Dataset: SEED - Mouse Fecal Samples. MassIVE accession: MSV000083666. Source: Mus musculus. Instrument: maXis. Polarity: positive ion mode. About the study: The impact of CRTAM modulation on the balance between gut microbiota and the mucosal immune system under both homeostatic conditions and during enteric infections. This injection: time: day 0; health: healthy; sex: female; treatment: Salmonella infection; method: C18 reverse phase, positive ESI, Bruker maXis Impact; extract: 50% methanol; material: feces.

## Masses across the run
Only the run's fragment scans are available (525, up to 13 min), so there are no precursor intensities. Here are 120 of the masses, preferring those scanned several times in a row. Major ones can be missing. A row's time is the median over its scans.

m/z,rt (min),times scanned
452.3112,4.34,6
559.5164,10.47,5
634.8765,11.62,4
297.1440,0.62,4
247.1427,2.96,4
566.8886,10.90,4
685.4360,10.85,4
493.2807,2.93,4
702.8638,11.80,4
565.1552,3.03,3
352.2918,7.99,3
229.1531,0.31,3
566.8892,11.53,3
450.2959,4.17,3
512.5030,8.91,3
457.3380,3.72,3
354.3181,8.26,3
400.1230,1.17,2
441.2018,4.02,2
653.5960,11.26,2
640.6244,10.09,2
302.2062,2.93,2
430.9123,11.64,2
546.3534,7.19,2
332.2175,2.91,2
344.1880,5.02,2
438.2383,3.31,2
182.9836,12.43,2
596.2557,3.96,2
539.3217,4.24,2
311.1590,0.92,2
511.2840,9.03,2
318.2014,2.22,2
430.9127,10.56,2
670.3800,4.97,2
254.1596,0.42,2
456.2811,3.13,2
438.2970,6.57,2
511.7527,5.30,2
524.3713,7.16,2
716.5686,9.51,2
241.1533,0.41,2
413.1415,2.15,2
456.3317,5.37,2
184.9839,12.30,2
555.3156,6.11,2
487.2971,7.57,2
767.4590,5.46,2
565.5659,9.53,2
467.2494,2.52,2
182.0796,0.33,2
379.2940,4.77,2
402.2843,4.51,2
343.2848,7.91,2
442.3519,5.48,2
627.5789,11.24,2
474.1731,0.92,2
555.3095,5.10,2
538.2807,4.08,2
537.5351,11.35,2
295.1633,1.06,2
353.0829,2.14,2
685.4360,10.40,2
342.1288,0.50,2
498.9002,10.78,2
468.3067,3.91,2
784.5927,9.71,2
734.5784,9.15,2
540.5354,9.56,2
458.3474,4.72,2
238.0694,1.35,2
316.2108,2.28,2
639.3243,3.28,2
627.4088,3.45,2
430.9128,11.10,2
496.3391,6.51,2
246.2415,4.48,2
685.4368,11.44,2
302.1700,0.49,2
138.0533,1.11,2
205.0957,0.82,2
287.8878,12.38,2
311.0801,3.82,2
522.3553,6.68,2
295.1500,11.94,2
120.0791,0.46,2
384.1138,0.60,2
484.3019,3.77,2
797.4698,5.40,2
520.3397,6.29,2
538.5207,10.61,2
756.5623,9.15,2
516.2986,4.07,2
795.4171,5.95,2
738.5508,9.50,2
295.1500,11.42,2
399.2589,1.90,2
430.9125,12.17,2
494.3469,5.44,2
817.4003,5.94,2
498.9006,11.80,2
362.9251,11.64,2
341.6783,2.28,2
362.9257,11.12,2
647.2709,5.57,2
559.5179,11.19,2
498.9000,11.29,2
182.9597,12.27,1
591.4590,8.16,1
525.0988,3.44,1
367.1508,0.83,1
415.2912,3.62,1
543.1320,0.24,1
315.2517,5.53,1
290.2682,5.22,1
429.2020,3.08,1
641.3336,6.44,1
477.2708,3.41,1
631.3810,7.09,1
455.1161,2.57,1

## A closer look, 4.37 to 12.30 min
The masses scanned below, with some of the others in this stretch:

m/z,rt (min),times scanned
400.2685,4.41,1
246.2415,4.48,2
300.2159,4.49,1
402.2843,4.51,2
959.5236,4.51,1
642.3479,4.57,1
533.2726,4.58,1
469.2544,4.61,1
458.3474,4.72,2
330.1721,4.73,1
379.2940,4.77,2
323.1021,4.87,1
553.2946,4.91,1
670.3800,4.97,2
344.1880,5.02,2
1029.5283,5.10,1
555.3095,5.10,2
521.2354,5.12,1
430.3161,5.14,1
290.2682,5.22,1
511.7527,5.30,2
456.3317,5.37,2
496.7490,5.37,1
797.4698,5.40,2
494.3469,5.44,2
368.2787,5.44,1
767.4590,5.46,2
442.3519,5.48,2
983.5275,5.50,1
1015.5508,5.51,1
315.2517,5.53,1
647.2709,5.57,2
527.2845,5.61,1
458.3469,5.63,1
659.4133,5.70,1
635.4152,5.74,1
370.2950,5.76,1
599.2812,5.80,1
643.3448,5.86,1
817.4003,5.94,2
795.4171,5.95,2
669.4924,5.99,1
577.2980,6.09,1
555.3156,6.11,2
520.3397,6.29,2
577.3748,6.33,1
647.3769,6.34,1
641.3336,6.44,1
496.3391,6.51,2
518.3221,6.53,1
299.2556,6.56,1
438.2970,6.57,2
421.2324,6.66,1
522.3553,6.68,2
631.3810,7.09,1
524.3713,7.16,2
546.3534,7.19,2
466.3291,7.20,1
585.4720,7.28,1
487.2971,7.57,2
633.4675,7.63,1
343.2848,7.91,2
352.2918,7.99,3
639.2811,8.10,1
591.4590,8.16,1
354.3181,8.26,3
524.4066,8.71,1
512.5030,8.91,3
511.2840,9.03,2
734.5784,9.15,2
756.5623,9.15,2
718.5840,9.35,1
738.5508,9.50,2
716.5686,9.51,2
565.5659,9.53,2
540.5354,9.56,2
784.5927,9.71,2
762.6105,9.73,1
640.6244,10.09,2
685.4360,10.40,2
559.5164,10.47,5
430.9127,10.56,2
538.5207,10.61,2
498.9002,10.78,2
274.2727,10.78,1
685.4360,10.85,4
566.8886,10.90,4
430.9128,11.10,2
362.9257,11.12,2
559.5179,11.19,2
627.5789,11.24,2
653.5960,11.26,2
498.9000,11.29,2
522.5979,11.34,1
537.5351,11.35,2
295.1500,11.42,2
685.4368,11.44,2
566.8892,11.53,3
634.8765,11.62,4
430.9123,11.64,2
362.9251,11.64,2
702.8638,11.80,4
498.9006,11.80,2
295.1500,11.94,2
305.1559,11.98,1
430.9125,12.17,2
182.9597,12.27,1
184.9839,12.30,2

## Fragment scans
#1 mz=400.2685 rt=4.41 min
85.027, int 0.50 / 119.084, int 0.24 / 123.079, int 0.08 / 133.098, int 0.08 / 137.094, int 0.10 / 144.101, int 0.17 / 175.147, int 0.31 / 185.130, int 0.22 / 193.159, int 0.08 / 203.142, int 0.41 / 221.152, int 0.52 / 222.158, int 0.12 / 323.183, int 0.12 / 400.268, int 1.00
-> Fragments are those of a acylcarnitine. Mass fits CAR 14:2;O2, C21H37NO6, as [M+H]+.
Fragment ions: 400.268: precursor; 323.183: C18H27O5+; 221.152: C14H21O2+; 203.142: C14H19O+; 185.130: C14H17+; 175.147: C13H19+; 144.101: C7H14NO2+; 137.094: C9H13O+; 123.079: C8H11O+; 119.084: C9H11+; 85.027: C4H5O2+

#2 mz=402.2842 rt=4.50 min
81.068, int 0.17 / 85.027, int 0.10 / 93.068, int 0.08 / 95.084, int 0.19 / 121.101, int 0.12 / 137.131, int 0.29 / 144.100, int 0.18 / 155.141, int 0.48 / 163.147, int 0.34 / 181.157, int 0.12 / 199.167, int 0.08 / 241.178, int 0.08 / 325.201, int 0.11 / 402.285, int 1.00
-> Likely formula C21H39NO6 ([M+H]+, ion C21H40NO6+). (p = 0.89).
Fragment ions: 402.285: precursor; 241.178: C14H25O3+; 199.167: C12H23O2+; 181.157: C12H21O+; 163.147: C12H19+; 155.141: C10H19O+; 144.100: C7H14NO2+; 137.131: C10H17+; 121.101: C9H13+; 95.084: C7H11+; 93.068: C7H9+; 85.027: C4H5O2+; 81.068: C6H9+

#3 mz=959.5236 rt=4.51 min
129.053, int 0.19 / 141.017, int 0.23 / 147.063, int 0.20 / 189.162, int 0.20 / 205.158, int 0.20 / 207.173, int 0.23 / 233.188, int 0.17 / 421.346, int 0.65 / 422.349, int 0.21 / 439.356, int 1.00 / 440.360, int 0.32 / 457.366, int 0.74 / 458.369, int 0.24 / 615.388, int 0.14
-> Tentatively CC1OC(OC2C(OC3C(OC4CCC5(C)C(CCC6(C)C5CC=C5C7CC(C)(CO)CC(O)C7(C)CCC56C)C4(C)CO)OC(C(=O)O)C(O)C3O)OC(CO)C(O)C2O)C(O)C(O)C1O or a related isomer (C48H78O19, [M+H]+). (p = 0.53).
Structure candidates for C48H78O19 [M+H]+, most likely first: CC1OC(OC2C(OC3C(OC4CCC5(C)C(CCC6(C)C5CC=C5C7CC(C)(CO)CC(O)C7(C)CCC56C)C4(C)CO)OC(C(=O)O)C(O)C3O)OC(CO)C(O)C2O)C(O)C(O)C1O: 0.26; soyasaponin A3, CC1OC(OC2C(OC3C(OC4CCC5(C)C(CCC6(C)C5CC=C5C7CC(C)(C)C(O)C(O)C7(C)CCC56C)C4(C)CO)OC(C(=O)O)C(O)C3O)OC(CO)C(O)C2O)C(O)C(O)C1O: 0.11; CC1OC(OC2C(OC3C(OC4CCC5(C)C(CCC6(C)C5CC=C5C7CC(C)(CO)C(C)C(O)C7(C)CCC56C)C4CO)OC(C(=O)O)C(O)C3O)OC(CO)C(O)C2O)C(O)C(O)C1O: 0.05; none of these: 0.58
Fragment ions: 457.366: C30H49O3+; 439.356: C30H47O2+; 233.188: C16H25O+; 207.173: C14H23O+; 205.158: C14H21O+; 189.162: C14H21+; 147.063: C6H11O4+; 141.017: C6H5O4+; 129.053: C6H9O3+

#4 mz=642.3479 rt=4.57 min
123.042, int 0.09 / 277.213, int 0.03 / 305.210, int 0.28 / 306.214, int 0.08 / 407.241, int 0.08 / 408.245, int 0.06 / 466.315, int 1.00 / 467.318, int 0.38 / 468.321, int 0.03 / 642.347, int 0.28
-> Likely formula C32H51NO12 ([M+H]+, ion C32H52NO12+). (p = 0.80).
Structure candidates for C32H51NO12 [M+H]+, most likely first: C[N+](C)(C)CC(CC(=O)[O-])OC(=O)CCCCCCCCCCCCc1cc(O)cc(OC2OC(C(=O)O)C(O)C(O)C2O)c1 (in silico): 0.16; none of these: 0.84
Fragment ions: 642.347: precursor; 466.315: C26H44NO6+; 407.241: C23H35O6+; 305.210: C19H29O3+; 123.042: C7H7O2+

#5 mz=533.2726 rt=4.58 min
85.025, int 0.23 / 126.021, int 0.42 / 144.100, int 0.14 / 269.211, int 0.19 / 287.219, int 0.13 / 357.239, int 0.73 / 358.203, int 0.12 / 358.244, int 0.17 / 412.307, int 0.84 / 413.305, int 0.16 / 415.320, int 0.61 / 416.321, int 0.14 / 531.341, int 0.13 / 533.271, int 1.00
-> Ion formula C27H42NaO9+; adduct and structure open. This scan alone may not settle the call.

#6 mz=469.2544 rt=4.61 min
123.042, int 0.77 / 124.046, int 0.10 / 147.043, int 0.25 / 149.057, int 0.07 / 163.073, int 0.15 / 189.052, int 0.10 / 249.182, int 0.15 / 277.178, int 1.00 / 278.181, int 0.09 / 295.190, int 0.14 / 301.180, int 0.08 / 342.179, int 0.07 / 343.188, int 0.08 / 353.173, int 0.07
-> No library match. Formula candidates: C23H37N2O8+, score 0.10.

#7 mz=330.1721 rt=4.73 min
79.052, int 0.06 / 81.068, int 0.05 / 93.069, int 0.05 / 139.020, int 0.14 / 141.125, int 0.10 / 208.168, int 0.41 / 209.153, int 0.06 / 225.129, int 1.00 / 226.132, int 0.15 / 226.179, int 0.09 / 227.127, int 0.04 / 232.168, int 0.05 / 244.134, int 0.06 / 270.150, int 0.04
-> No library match. Formula candidates: C16H28NO4S+, score 0.65. The first would be C16H27NO4S as [M+H]+. Under C16H28NO4S+: fragments: 244.134 C12H22NO2S+, 232.168 C15H22NO+, 227.127 C12H19O4+, 226.179 C13H24NO2+, 225.129 C13H21OS+, 209.153 C13H21O2+, 208.168 C13H22NO+, 141.125 C9H17O+, 139.020 C7H7OS+, 93.069 C7H9+, 81.068 C6H9+, 79.052 C6H7+.

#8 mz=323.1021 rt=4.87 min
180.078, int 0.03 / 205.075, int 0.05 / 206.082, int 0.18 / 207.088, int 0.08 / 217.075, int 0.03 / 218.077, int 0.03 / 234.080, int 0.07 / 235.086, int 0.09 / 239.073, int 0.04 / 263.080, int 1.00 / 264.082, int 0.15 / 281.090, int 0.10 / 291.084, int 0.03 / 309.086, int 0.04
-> Tentatively COC(=O)c1cc2c([nH]c3ccccc32)c(-c2ccc(CO)o2)n1 (C18H14N2O4, [M+H]+). (p = 0.62).
Structure candidates for C18H14N2O4 [M+H]+, most likely first: COC(=O)c1cc2c([nH]c3ccccc32)c(-c2ccc(CO)o2)n1: 0.62; none of these: 0.38
Fragment ions: 281.090: C16H13N2O3+ loss of C2H2O; 263.080: C16H11N2O2+ loss of C2H4O2; 235.086: C15H11N2O+ loss of C3H4O3; 205.075: C14H9N2+

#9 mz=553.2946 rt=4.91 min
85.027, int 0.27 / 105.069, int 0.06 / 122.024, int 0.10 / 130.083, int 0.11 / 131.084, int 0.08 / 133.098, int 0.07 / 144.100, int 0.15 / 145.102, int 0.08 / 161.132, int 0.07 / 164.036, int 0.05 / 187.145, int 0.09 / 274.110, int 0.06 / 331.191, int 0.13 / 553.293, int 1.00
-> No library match. No confident formula. By mass alone: 161.132 C12H17+, 105.069 C8H9+.

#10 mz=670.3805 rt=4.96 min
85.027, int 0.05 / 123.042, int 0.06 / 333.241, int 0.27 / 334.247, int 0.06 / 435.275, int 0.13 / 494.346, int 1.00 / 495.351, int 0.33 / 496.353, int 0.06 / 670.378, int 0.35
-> Likely formula C34H55NO12 ([M+H]+, ion C34H56NO12+). (p = 0.90).
Structure candidates for C34H55NO12 [M+H]+, most likely first: C[N+](C)(C)CC(CC(=O)[O-])OC(=O)CCCCCCCCCCCCCCc1cc(O)cc(OC2OC(C(=O)O)C(O)C(O)C2O)c1 (in silico): 0.22; none of these: 0.78
Fragment ions: 670.378: precursor; 494.346: C28H48NO6+; 333.241: C21H33O3+; 123.042: C7H7O2+; 85.027: C4H5O2+

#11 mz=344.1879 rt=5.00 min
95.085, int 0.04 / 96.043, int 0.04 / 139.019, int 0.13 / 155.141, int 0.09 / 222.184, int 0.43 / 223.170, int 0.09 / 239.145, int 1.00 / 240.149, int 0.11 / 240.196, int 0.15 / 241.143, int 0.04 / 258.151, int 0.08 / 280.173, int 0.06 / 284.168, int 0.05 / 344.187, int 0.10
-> Best ion formula, uncertain: C17H30NO4S+. (p = 0.57).
Fragment ions: 344.187: precursor; 284.168: C15H26NO2S+ loss of C2H4O2; 280.173: C16H26NOS+ loss of CH2O2 + H2O; 258.151: C13H24NO2S+ loss of C4H6O2; 241.143: C13H21O4+; 240.196: C14H26NO2+; 239.145: C14H23OS+; 222.184: C14H24NO+; 155.141: C10H19O+; 139.019: C7H7OS+; 95.085: C7H11+

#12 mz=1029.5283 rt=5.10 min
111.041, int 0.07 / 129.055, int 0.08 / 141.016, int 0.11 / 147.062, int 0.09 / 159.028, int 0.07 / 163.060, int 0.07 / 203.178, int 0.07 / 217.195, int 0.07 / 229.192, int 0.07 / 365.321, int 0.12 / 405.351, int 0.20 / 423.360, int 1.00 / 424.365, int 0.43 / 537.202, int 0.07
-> [M+H]+ of C51H80O21; probably Pisumsaponin I, CC1OC(OC2C(OC3C(OC4CCC5(C)C(CCC6(C)C5CC=C5C7CC(C)(C)CC(OC(=O)CC(=O)O)C7(C)CCC56C)C4(C)CO)OC(C(=O)O)C(O)C3O)OC(CO)C(O)C2O)C(O)C(O)C1O or a near isomer. (p = 0.90). Class: Prenol lipids.
Fragment ions: 423.360: C30H47O+; 229.192: C17H25+; 217.195: C16H25+; 203.178: C15H23+; 163.060: C6H11O5+; 159.028: C6H7O5+; 147.062: C6H11O4+; 141.016: C6H5O4+

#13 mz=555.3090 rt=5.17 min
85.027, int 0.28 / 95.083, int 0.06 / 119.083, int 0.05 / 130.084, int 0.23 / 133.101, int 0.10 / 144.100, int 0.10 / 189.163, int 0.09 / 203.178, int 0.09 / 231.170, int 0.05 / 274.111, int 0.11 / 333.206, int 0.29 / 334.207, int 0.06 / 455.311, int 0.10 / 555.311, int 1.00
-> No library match. No confident formula. By mass alone: 133.101 C10H13+.

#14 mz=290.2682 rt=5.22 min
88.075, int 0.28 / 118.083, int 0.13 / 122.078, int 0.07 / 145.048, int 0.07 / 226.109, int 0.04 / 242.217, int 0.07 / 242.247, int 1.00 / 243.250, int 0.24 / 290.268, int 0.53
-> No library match. Formula candidates: C16H36NO3+, score 0.41. By mass alone: 88.075 C4H10NO+.

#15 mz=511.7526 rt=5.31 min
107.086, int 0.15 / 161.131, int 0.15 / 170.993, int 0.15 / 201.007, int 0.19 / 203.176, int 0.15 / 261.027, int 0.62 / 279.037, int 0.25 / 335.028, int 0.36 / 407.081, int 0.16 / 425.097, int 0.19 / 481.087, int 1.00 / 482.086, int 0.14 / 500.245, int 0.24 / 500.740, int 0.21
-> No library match. No confident formula. By mass alone: 107.086 C8H11+.

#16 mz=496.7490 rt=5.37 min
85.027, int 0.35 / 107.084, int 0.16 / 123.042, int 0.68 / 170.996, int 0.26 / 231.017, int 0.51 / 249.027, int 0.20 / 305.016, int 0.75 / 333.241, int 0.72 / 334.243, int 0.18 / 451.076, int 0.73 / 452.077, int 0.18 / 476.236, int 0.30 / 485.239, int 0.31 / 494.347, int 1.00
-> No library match. No confident formula.

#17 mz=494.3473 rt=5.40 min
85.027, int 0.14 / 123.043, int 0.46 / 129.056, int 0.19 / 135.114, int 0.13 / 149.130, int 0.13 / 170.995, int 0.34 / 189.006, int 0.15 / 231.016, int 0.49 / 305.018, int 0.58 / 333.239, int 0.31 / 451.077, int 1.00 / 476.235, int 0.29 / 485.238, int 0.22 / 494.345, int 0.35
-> Best ion formula, uncertain: C28H48NO6+. This scan alone may not settle the call.

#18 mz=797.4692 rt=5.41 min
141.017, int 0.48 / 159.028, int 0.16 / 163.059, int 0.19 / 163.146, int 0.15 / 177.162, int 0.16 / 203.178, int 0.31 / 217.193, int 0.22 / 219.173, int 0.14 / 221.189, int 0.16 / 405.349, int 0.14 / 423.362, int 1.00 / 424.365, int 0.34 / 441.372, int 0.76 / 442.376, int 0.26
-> Tentatively Soyasaponin III, CC1(C)CC(O)C2(C)CCC3(C)C(=CCC4C5(C)CCC(OC6OC(C(=O)O)C(O)C(O)C6OC6OC(CO)C(O)C(O)C6O)C(C)(CO)C5CCC43C)C2C1 or a related isomer (C42H68O14, [M+H]+). (p = 0.69). Class: Prenol lipids.
Fragment ions: 441.372: C30H49O2+; 423.362: C30H47O+; 405.349: C30H45+; 221.189: C15H25O+; 219.173: C15H23O+; 217.193: C16H25+; 203.178: C15H23+; 177.162: C13H21+; 163.146: C12H19+; 163.059: C6H11O5+; 159.028: C6H7O5+; 141.017: C6H5O4+

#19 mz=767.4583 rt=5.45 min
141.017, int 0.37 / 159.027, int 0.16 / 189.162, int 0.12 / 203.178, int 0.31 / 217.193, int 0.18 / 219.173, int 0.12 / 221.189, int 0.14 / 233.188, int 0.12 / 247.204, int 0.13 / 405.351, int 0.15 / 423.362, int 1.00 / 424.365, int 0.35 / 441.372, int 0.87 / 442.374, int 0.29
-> [M+H]+ of C41H66O13; probably Soyasaponin IV, CC1(C)CC(O)C2(C)CCC3(C)C(=CCC4C5(C)CCC(OC6OC(C(=O)O)C(O)C(O)C6OC6OCC(O)C(O)C6O)C(C)(CO)C5CCC43C)C2C1 or a near isomer. (p = 0.85).
Structure candidates for C41H66O13 [M+H]+, most likely first: Soyasaponin IV, CC1(C)CC(O)C2(C)CCC3(C)C(=CCC4C5(C)CCC(OC6OC(C(=O)O)C(O)C(O)C6OC6OCC(O)C(O)C6O)C(C)(CO)C5CCC43C)C2C1: 0.31; CC1(C)CC(O)C2(C)CCC3(C)C(=CCC4C5(C)CCC(OC6OC(C(=O)O)C(O)C(O)C6OC6OC(CO)C(O)C6O)C(C)(CO)C5CCC43C)C2C1: 0.05; none of these: 0.64
Fragment ions: 441.372: C30H49O2+; 423.362: C30H47O+; 247.204: C17H27O+; 233.188: C16H25O+; 221.189: C15H25O+; 219.173: C15H23O+; 217.193: C16H25+; 203.178: C15H23+; 189.162: C14H21+; 159.027: C6H7O5+; 141.017: C6H5O4+

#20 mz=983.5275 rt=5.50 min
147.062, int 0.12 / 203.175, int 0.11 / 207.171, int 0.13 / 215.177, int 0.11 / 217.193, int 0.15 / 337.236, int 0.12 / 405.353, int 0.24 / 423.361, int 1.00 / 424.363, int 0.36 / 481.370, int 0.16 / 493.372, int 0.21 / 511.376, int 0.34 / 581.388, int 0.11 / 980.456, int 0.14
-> Best ion formula, uncertain: C50H79O19+. This scan alone may not settle the call. (p = 0.73).
Fragment ions: 581.388: C29H57O11+; 493.372: C26H53O8+; 481.370: C25H53O8+; 423.361: C30H47O+; 405.353: C23H49O5+; 337.236: C20H33O4+; 217.193: C16H25+; 215.177: C16H23+; 207.171: C14H23O+

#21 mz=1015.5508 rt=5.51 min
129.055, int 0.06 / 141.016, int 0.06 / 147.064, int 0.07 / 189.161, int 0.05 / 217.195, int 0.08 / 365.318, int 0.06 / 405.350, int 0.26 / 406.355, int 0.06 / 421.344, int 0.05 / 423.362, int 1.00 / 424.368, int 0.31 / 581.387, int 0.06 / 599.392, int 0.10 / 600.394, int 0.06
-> Likely formula C51H82O20 ([M+H]+, ion C51H83O20+). (p = 0.88).
Fragment ions: 581.387: C29H57O11+; 423.362: C30H47O+; 421.344: C30H45O+; 365.318: C27H41+; 217.195: C16H25+; 189.161: C14H21+; 147.064: C6H11O4+; 141.016: C6H5O4+; 129.055: C6H9O3+

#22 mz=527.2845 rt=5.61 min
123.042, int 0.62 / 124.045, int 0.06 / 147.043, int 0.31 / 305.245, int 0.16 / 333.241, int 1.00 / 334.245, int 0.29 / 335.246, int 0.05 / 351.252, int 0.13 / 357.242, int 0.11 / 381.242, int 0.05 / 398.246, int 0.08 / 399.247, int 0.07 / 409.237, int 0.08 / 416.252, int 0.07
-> Likely formula C27H42O10 ([M+H]+, ion C27H43O10+). (p = 0.85).
Structure candidates for C27H42O10 [M+H]+, most likely first: O=C(O)CCCCCCCCCCCCCCc1cc(O)cc(OC2OC(C(=O)O)C(O)C(O)C2O)c1 (in silico): 0.15; none of these: 0.85
Fragment ions: 399.247: C25H35O4+; 357.242: C23H33O3+; 351.252: C21H35O4+; 333.241: C21H33O3+; 305.245: C20H33O2+; 147.043: C9H7O2+; 123.042: C7H7O2+

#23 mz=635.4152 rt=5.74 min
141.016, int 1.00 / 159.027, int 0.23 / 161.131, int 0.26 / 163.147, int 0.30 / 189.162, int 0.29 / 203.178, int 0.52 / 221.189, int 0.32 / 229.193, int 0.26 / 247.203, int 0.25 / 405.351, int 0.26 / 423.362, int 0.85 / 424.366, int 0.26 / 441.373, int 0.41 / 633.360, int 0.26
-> Likely formula C36H58O9 ([M+H]+, ion C36H59O9+). (p = 0.87).
Structure candidates for C36H58O9 [M+H]+, most likely first: soyasapogenol B 3-O-beta-glucuronide, CC1(C)CC(O)C2(C)CCC3(C)C(=CCC4C5(C)CCC(OC6OC(C(=O)O)C(O)C(O)C6O)C(C)(CO)C5CCC43C)C2C1: 0.17; none of these: 0.83
Fragment ions: 247.203: C17H27O+; 229.193: C17H25+; 221.189: C15H25O+; 203.178: C15H23+; 189.162: C14H21+; 163.147: C12H19+; 161.131: C12H17+; 159.027: C6H7O5+; 141.016: C6H5O4+

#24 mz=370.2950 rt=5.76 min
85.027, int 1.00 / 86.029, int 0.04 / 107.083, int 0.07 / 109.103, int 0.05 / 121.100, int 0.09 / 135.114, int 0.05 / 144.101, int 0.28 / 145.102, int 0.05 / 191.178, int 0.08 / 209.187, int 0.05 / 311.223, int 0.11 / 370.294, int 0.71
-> Tentatively the lipid CAR 14:1 (C21H40NO4, [M]+). (p = 0.58).
Fragment ions: 370.294: precursor; 209.187: C14H25O+; 191.178: C14H23+; 144.101: C7H14NO2+; 121.100: C9H13+; 107.083: C8H11+; 85.027: C4H5O2+

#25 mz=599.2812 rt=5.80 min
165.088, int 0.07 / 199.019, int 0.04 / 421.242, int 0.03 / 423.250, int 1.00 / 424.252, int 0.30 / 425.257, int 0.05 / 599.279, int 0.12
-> Best ion formula, uncertain: C31H44NaO10+. This scan alone may not settle the call. (p = 0.69).
Fragment ions: 599.279: precursor; 165.088: C8H14NaO2+

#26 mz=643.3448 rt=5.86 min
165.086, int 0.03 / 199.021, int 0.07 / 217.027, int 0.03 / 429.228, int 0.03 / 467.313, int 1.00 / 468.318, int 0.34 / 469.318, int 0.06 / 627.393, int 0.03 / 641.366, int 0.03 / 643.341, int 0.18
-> Likely formula C34H52O10 ([M+Na]+, ion C34H52NaO10+). (p = 0.73)

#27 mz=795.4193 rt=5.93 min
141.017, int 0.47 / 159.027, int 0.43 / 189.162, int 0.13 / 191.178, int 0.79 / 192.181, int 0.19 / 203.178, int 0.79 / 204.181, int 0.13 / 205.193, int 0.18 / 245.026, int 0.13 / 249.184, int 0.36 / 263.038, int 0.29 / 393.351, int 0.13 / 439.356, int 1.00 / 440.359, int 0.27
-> Tentatively Betavulgaroside IV, CC1(C)CCC2(C(=O)O)CCC3(C)C(=CCC4C5(C)CCC(OC6OC(C(=O)O)C(O)C(OC(OCC(=O)O)C(O)C(=O)O)C6O)C(C)(C)C5CCC43C)C2C1 or a related isomer (C41H62O15, [M+H]+). (p = 0.69).
Fragment ions: 439.356: C30H47O2+; 393.351: C29H45+; 263.038: C9H11O9+; 249.184: C16H25O2+; 245.026: C9H9O8+; 205.193: C15H25+; 203.178: C15H23+; 191.178: C14H23+; 189.162: C14H21+; 159.027: C6H7O5+; 141.017: C6H5O4+

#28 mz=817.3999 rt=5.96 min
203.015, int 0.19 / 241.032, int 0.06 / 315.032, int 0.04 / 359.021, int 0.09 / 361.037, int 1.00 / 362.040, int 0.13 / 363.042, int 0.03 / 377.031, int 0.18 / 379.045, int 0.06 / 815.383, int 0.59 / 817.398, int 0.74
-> Appears at about the same time as scan 27, and together they fit one molecule, C41H62O15, as [M+H]+ there and [M+Na]+ here. [M+Na]+ of C41H62O15; probably Betavulgaroside IV, CC1(C)CCC2(C(=O)O)CCC3(C)C(=CCC4C5(C)CCC(OC6OC(C(=O)O)C(O)C(OC(OCC(=O)O)C(O)C(=O)O)C6O)C(C)(C)C5CCC43C)C2C1 or a near isomer. (p = 0.72) Class: Prenol lipids.

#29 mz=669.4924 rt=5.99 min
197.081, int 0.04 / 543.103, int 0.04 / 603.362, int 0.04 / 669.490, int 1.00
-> Best ion formula, uncertain: C36H70NaO9+. This ion alone may not settle the call.

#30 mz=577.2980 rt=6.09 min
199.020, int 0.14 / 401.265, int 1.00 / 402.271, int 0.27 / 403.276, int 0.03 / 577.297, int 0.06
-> Likely formula C29H46O10 ([M+Na]+, ion C29H46NaO10+). (p = 0.99). Class: Steroids and steroid derivatives.
Structure candidates for C29H46O10 [M+Na]+, most likely first: CC(CC(=O)OC1OC(C(=O)O)C(O)C(O)C1O)C1CCC2C3C(O)CC4CC(O)CCC4(C)C3CCC12C: 0.07; CC(CC(=O)O)C1CCC2C3C(O)CC4CC(OC5OC(C(=O)O)C(O)C(O)C5O)CCC4(C)C3CCC12C: 0.04; none of these: 0.89

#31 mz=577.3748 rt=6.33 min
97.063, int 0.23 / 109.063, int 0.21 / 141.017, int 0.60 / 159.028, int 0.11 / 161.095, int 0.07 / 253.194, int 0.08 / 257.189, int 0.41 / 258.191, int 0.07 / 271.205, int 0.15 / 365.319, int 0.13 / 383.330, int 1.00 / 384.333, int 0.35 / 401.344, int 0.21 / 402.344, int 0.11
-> Likely formula C33H52O8 ([M+H]+, ion C33H53O8+). (p = 0.79). Class: Steroids and steroid derivatives. This scan alone may not settle the call.
Fragment ions: 383.330: C27H43O+; 365.319: C27H41+; 271.205: C19H27O+; 257.189: C18H25O+; 253.194: C19H25+; 161.095: C11H13O+; 159.028: C6H7O5+; 141.017: C6H5O4+; 109.063: C7H9O+; 97.063: C6H9O+

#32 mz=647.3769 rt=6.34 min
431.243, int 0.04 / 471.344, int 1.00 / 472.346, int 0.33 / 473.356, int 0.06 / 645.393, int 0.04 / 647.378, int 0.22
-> Likely formula C34H56O10 ([M+Na]+, ion C34H56NaO10+). (p = 0.85)

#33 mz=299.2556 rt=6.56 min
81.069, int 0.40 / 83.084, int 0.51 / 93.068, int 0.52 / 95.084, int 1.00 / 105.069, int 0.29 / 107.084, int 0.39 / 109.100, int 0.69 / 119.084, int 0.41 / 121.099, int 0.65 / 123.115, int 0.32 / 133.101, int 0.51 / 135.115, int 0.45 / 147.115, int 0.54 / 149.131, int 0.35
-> Tentatively the lipid FA 18:1;O (C18H34O3, [M+H]+). (p = 0.51).
Fragment ions: 149.131: C11H17+; 147.115: C11H15+; 135.115: C10H15+; 133.101: C10H13+; 123.115: C9H15+; 121.099: C9H13+; 119.084: C9H11+; 109.100: C8H13+; 107.084: C8H11+; 105.069: C8H9+; 95.084: C7H11+; 93.068: C7H9+; 83.084: C6H11+; 81.069: C6H9+

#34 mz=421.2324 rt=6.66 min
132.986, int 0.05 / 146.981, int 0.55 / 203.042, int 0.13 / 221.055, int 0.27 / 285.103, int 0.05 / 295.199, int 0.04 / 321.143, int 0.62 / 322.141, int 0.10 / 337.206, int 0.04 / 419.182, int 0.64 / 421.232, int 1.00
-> Likely formula C18H39O7P ([M+Na]+, ion C18H39NaO7P+). (p = 0.95). Class: Organic phosphoric acids and derivatives.
Structure candidates for C18H39O7P [M+Na]+, most likely first: Tri(butoxyethyl)phosphate, CCCCOCCOP(=O)(OCCOCCCC)OCCOCCCC: 0.16; none of these: 0.84
Fragment ions: 421.232: precursor; 321.143: C12H27NaO6P+; 295.199: C14H32O4P+; 203.042: C6H13NaO4P+; 146.981: C2H5NaO4P+

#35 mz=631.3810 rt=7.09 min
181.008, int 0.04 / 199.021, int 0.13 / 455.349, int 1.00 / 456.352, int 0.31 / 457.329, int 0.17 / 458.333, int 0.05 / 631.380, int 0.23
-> Likely formula C34H56O9 ([M+Na]+, ion C34H56NaO9+). (p = 0.82)

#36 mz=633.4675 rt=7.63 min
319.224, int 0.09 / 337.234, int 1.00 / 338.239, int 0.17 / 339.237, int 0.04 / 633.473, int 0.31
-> Likely formula C36H66O7 ([M+Na]+, ion C36H66NaO7+). (p = 0.71).
Structure candidates for C36H66O7 [M+Na]+, most likely first: CCCCCC=CCC(O)C(O)CCCCCCCC(=O)OC(CCCCCCCC(=O)O)C(O)CC=CCCCCC (in silico): 0.06; CCCCCC=CCC(O)C(O)CCCCCCCC(=O)OC(CC=CCCCCC)C(O)CCCCCCCC(=O)O (in silico): 0.03; CCCCCCC(O)CC=CCCCCCCC(O)C(=O)OC(CCCCCCC=CCC(O)CCCCCC)C(=O)O (in silico): 0.03; none of these: 0.88
Fragment ions: 319.224: C20H31O3+

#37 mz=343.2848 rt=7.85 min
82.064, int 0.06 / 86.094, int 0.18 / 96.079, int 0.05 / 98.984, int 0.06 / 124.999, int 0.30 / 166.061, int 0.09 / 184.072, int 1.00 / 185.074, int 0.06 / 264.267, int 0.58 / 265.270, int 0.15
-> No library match. Formula candidates: C21H35N4+, score 0.17. By mass alone: 86.094 C5H12N+.

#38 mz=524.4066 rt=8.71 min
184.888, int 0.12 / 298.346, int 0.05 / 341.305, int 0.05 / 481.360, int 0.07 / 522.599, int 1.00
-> Best ion formula, uncertain: C27H59NO6P+. Some main peaks are unassigned, so the spectrum may be mixed.

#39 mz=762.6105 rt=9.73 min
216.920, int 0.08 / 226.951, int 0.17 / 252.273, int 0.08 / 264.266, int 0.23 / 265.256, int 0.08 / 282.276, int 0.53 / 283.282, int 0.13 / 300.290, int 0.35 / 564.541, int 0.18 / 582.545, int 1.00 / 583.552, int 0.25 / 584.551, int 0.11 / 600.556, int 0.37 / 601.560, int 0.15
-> Likely formula C42H83NO10 ([M+H]+, ion C42H84NO10+). (p = 0.87). Class: Sphingolipids. This scan alone may not settle the call.
Fragment ions: 600.556: C36H74NO5+; 582.545: C36H72NO4+; 564.541: C40H70N+; 282.276: C18H36NO+; 264.266: C18H34N+

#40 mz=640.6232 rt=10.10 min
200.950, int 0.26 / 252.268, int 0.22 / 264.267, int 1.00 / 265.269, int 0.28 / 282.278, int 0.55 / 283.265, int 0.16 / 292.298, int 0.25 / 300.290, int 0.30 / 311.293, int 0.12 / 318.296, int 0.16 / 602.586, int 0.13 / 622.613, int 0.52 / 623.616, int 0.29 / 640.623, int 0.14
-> Likely formula C40H81NO4 ([M+H]+, ion C40H82NO4+). (p = 0.91). Class: Sphingolipids.
Fragment ions: 640.623: precursor; 622.613: C40H80NO3+ loss of H2O; 318.296: C18H40NO3+; 311.293: C20H39O2+; 292.298: C20H38N+; 282.278: C18H36NO+; 264.267: C18H34N+; 252.268: C17H34N+

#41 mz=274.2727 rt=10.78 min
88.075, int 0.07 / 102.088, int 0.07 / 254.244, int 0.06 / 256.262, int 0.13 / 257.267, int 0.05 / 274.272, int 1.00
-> Likely formula C16H35NO2 ([M+H]+, ion C16H36NO2+). (p = 0.86).
Structure candidates, most likely first: Lauryldiethanolamine, CCCCCCCCCCCCN(CCO)CCO as [M+H]+: 0.32; Palmitic acid, CCCCCCCCCCCCCCCC(=O)O as [M+NH4]+: 0.08; none of these: 0.60
Fragment ions: 274.272: precursor; 256.262: C16H34NO+ loss of H2O; 88.075: C4H10NO+

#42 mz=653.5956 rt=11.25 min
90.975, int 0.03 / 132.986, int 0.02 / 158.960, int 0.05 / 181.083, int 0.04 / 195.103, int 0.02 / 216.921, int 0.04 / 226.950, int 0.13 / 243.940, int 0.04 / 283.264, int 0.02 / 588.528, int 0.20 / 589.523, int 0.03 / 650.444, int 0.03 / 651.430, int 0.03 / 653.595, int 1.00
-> Likely inorganic or metal-containing ion. This scan alone may not settle the call. (p = 0.73)

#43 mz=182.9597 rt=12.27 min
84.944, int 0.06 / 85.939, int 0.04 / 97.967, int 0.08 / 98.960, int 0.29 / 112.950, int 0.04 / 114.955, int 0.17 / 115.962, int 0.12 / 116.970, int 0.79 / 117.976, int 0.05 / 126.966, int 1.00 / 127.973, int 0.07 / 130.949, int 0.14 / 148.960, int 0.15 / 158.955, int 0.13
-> Likely inorganic or metal-containing ion. (p = 0.80)

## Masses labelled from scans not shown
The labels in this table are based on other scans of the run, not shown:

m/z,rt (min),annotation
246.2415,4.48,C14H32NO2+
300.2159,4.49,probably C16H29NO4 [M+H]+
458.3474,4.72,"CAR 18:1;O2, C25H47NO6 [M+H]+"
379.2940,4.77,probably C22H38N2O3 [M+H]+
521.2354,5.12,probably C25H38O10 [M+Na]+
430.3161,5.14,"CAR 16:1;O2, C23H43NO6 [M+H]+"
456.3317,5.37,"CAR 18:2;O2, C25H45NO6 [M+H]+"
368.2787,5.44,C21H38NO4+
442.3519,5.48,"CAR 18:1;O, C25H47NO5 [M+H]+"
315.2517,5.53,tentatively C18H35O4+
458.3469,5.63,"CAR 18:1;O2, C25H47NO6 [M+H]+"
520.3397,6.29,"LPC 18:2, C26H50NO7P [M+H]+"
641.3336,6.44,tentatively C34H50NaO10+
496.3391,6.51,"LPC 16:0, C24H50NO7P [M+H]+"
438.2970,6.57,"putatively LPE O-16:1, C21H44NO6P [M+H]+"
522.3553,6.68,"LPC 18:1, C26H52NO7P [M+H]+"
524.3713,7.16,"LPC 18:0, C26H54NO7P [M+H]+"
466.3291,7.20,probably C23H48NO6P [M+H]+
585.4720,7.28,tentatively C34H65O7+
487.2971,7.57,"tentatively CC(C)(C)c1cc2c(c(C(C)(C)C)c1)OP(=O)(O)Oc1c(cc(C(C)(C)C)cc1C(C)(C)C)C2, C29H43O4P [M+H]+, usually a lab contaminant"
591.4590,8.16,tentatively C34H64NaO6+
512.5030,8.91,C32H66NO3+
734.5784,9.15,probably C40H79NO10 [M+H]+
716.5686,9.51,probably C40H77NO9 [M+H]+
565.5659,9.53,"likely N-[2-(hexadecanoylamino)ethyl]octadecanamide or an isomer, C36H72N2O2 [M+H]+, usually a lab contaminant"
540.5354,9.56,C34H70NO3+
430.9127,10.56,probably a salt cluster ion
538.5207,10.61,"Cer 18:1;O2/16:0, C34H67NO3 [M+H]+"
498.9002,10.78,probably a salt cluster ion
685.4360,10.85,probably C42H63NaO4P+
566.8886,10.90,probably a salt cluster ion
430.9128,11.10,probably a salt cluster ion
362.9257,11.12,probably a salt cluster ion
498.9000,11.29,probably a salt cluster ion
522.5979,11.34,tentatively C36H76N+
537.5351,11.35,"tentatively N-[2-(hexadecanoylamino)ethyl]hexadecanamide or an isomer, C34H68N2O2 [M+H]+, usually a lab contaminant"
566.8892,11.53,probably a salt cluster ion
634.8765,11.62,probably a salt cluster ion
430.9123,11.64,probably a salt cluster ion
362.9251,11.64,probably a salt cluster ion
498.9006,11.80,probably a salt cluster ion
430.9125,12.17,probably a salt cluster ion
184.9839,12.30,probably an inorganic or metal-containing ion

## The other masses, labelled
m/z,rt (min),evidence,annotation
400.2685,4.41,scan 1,"CAR 14:2;O2, C21H37NO6 [M+H]+"
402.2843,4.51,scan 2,probably C21H39NO6 [M+H]+
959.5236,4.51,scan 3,"tentatively CC1OC(OC2C(OC3C(OC4CCC5(C)C(CCC6(C)C5CC=C5C7CC(C)(CO)CC(O)C7(C)CCC56C)C4(C)CO)OC(C(=O)O)C(O)C3O)OC(CO)C(O)C2O)C(O)C(O)C1O or an isomer, C48H78O19 [M+H]+"
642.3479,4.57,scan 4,probably C32H51NO12 [M+H]+
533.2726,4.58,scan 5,probably C27H42NaO9+
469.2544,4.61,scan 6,unknown
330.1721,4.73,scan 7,unknown
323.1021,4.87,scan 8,"tentatively COC(=O)c1cc2c([nH]c3ccccc32)c(-c2ccc(CO)o2)n1, C18H14N2O4 [M+H]+"
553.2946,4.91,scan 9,unknown
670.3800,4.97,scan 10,probably C34H55NO12 [M+H]+
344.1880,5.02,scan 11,tentatively C17H30NO4S+
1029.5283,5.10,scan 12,"likely Pisumsaponin I or an isomer, C51H80O21 [M+H]+"
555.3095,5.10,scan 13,unknown
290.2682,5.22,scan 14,unknown
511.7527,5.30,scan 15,unknown
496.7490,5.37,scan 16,unknown
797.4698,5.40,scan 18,"tentatively Soyasaponin III or an isomer, C42H68O14 [M+H]+"
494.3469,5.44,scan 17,tentatively C28H48NO6+
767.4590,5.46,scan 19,"likely Soyasaponin IV or an isomer, C41H66O13 [M+H]+"
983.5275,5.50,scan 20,tentatively C50H79O19+
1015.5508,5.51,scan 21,probably C51H82O20 [M+H]+
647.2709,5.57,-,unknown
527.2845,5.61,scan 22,probably C27H42O10 [M+H]+
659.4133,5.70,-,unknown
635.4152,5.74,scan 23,probably C36H58O9 [M+H]+
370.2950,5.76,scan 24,"tentatively CAR 14:1, C21H40NO4 [M]+"
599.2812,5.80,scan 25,tentatively C31H44NaO10+
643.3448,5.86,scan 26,probably C34H52O10 [M+Na]+
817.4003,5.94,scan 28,"likely Betavulgaroside IV or an isomer, C41H62O15 [M+Na]+"
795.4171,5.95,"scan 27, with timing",probably [M+H]+ of the molecule that gives 817.4003 (likely Betavulgaroside IV or an isomer)
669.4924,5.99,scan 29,tentatively C36H70NaO9+
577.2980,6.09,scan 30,probably C29H46O10 [M+Na]+
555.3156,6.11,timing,probably [M+H]+ of the molecule that gives 577.2980 (C29H46O10)
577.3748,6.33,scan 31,probably C33H52O8 [M+H]+
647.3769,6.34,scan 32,probably C34H56O10 [M+Na]+
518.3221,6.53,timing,probably [M+Na]+ of the molecule that gives 496.3391 (LPC 16:0)
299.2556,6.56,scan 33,"tentatively FA 18:1;O, C18H34O3 [M+H]+"
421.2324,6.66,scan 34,probably C18H39O7P [M+Na]+
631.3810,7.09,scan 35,probably C34H56O9 [M+Na]+
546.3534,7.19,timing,probably [M+Na]+ of the molecule that gives 524.3713 (LPC 18:0)
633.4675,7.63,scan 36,probably C36H66O7 [M+Na]+
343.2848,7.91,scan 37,unknown
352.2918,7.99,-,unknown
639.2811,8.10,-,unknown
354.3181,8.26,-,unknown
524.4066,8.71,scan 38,tentatively C27H59NO6P+ (the spectrum may be mixed)
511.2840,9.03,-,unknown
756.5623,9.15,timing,probably [M+Na]+ of the molecule that gives 734.5784 (C40H79NO10)
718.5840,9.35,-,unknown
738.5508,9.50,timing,probably [M+Na]+ of the molecule that gives 716.5686 (C40H77NO9)
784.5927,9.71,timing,probably [M+Na]+ of the molecule that gives 762.6105 (C42H83NO10)
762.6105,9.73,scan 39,probably C42H83NO10 [M+H]+
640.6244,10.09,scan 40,probably C40H81NO4 [M+H]+
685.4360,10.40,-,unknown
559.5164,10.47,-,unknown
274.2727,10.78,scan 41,probably C16H35NO2 [M+H]+
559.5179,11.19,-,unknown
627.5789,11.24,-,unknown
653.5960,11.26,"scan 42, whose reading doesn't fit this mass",unknown
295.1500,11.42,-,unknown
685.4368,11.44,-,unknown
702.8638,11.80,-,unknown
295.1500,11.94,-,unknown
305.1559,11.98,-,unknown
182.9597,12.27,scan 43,probably an inorganic or metal-containing ion

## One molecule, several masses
- At 5.94 min, 2 masses probably come from one molecule, likely Betavulgaroside IV or an isomer (C41H62O15): 817.4003 [M+Na]+ and 795.4171 [M+H]+.
- At 6.09 min, 2 masses probably come from one molecule, C29H46O10: 577.2980 [M+Na]+ and 555.3156 [M+H]+.
- At 6.51 min, 2 masses probably come from one molecule, LPC 16:0 (C24H50NO7P): 496.3391 [M+H]+ and 518.3221 [M+Na]+.
- At 7.16 min, 2 masses probably come from one molecule, LPC 18:0 (C26H54NO7P): 524.3713 [M+H]+ and 546.3534 [M+Na]+.
- At 9.15 min, 2 masses probably come from one molecule, C40H79NO10: 734.5784 [M+H]+ and 756.5623 [M+Na]+.
- At 9.51 min, 2 masses probably come from one molecule, C40H77NO9: 716.5686 [M+H]+ and 738.5508 [M+Na]+.
- At 9.73 min, 2 masses probably come from one molecule, C42H83NO10: 762.6105 [M+H]+ and 784.5927 [M+Na]+.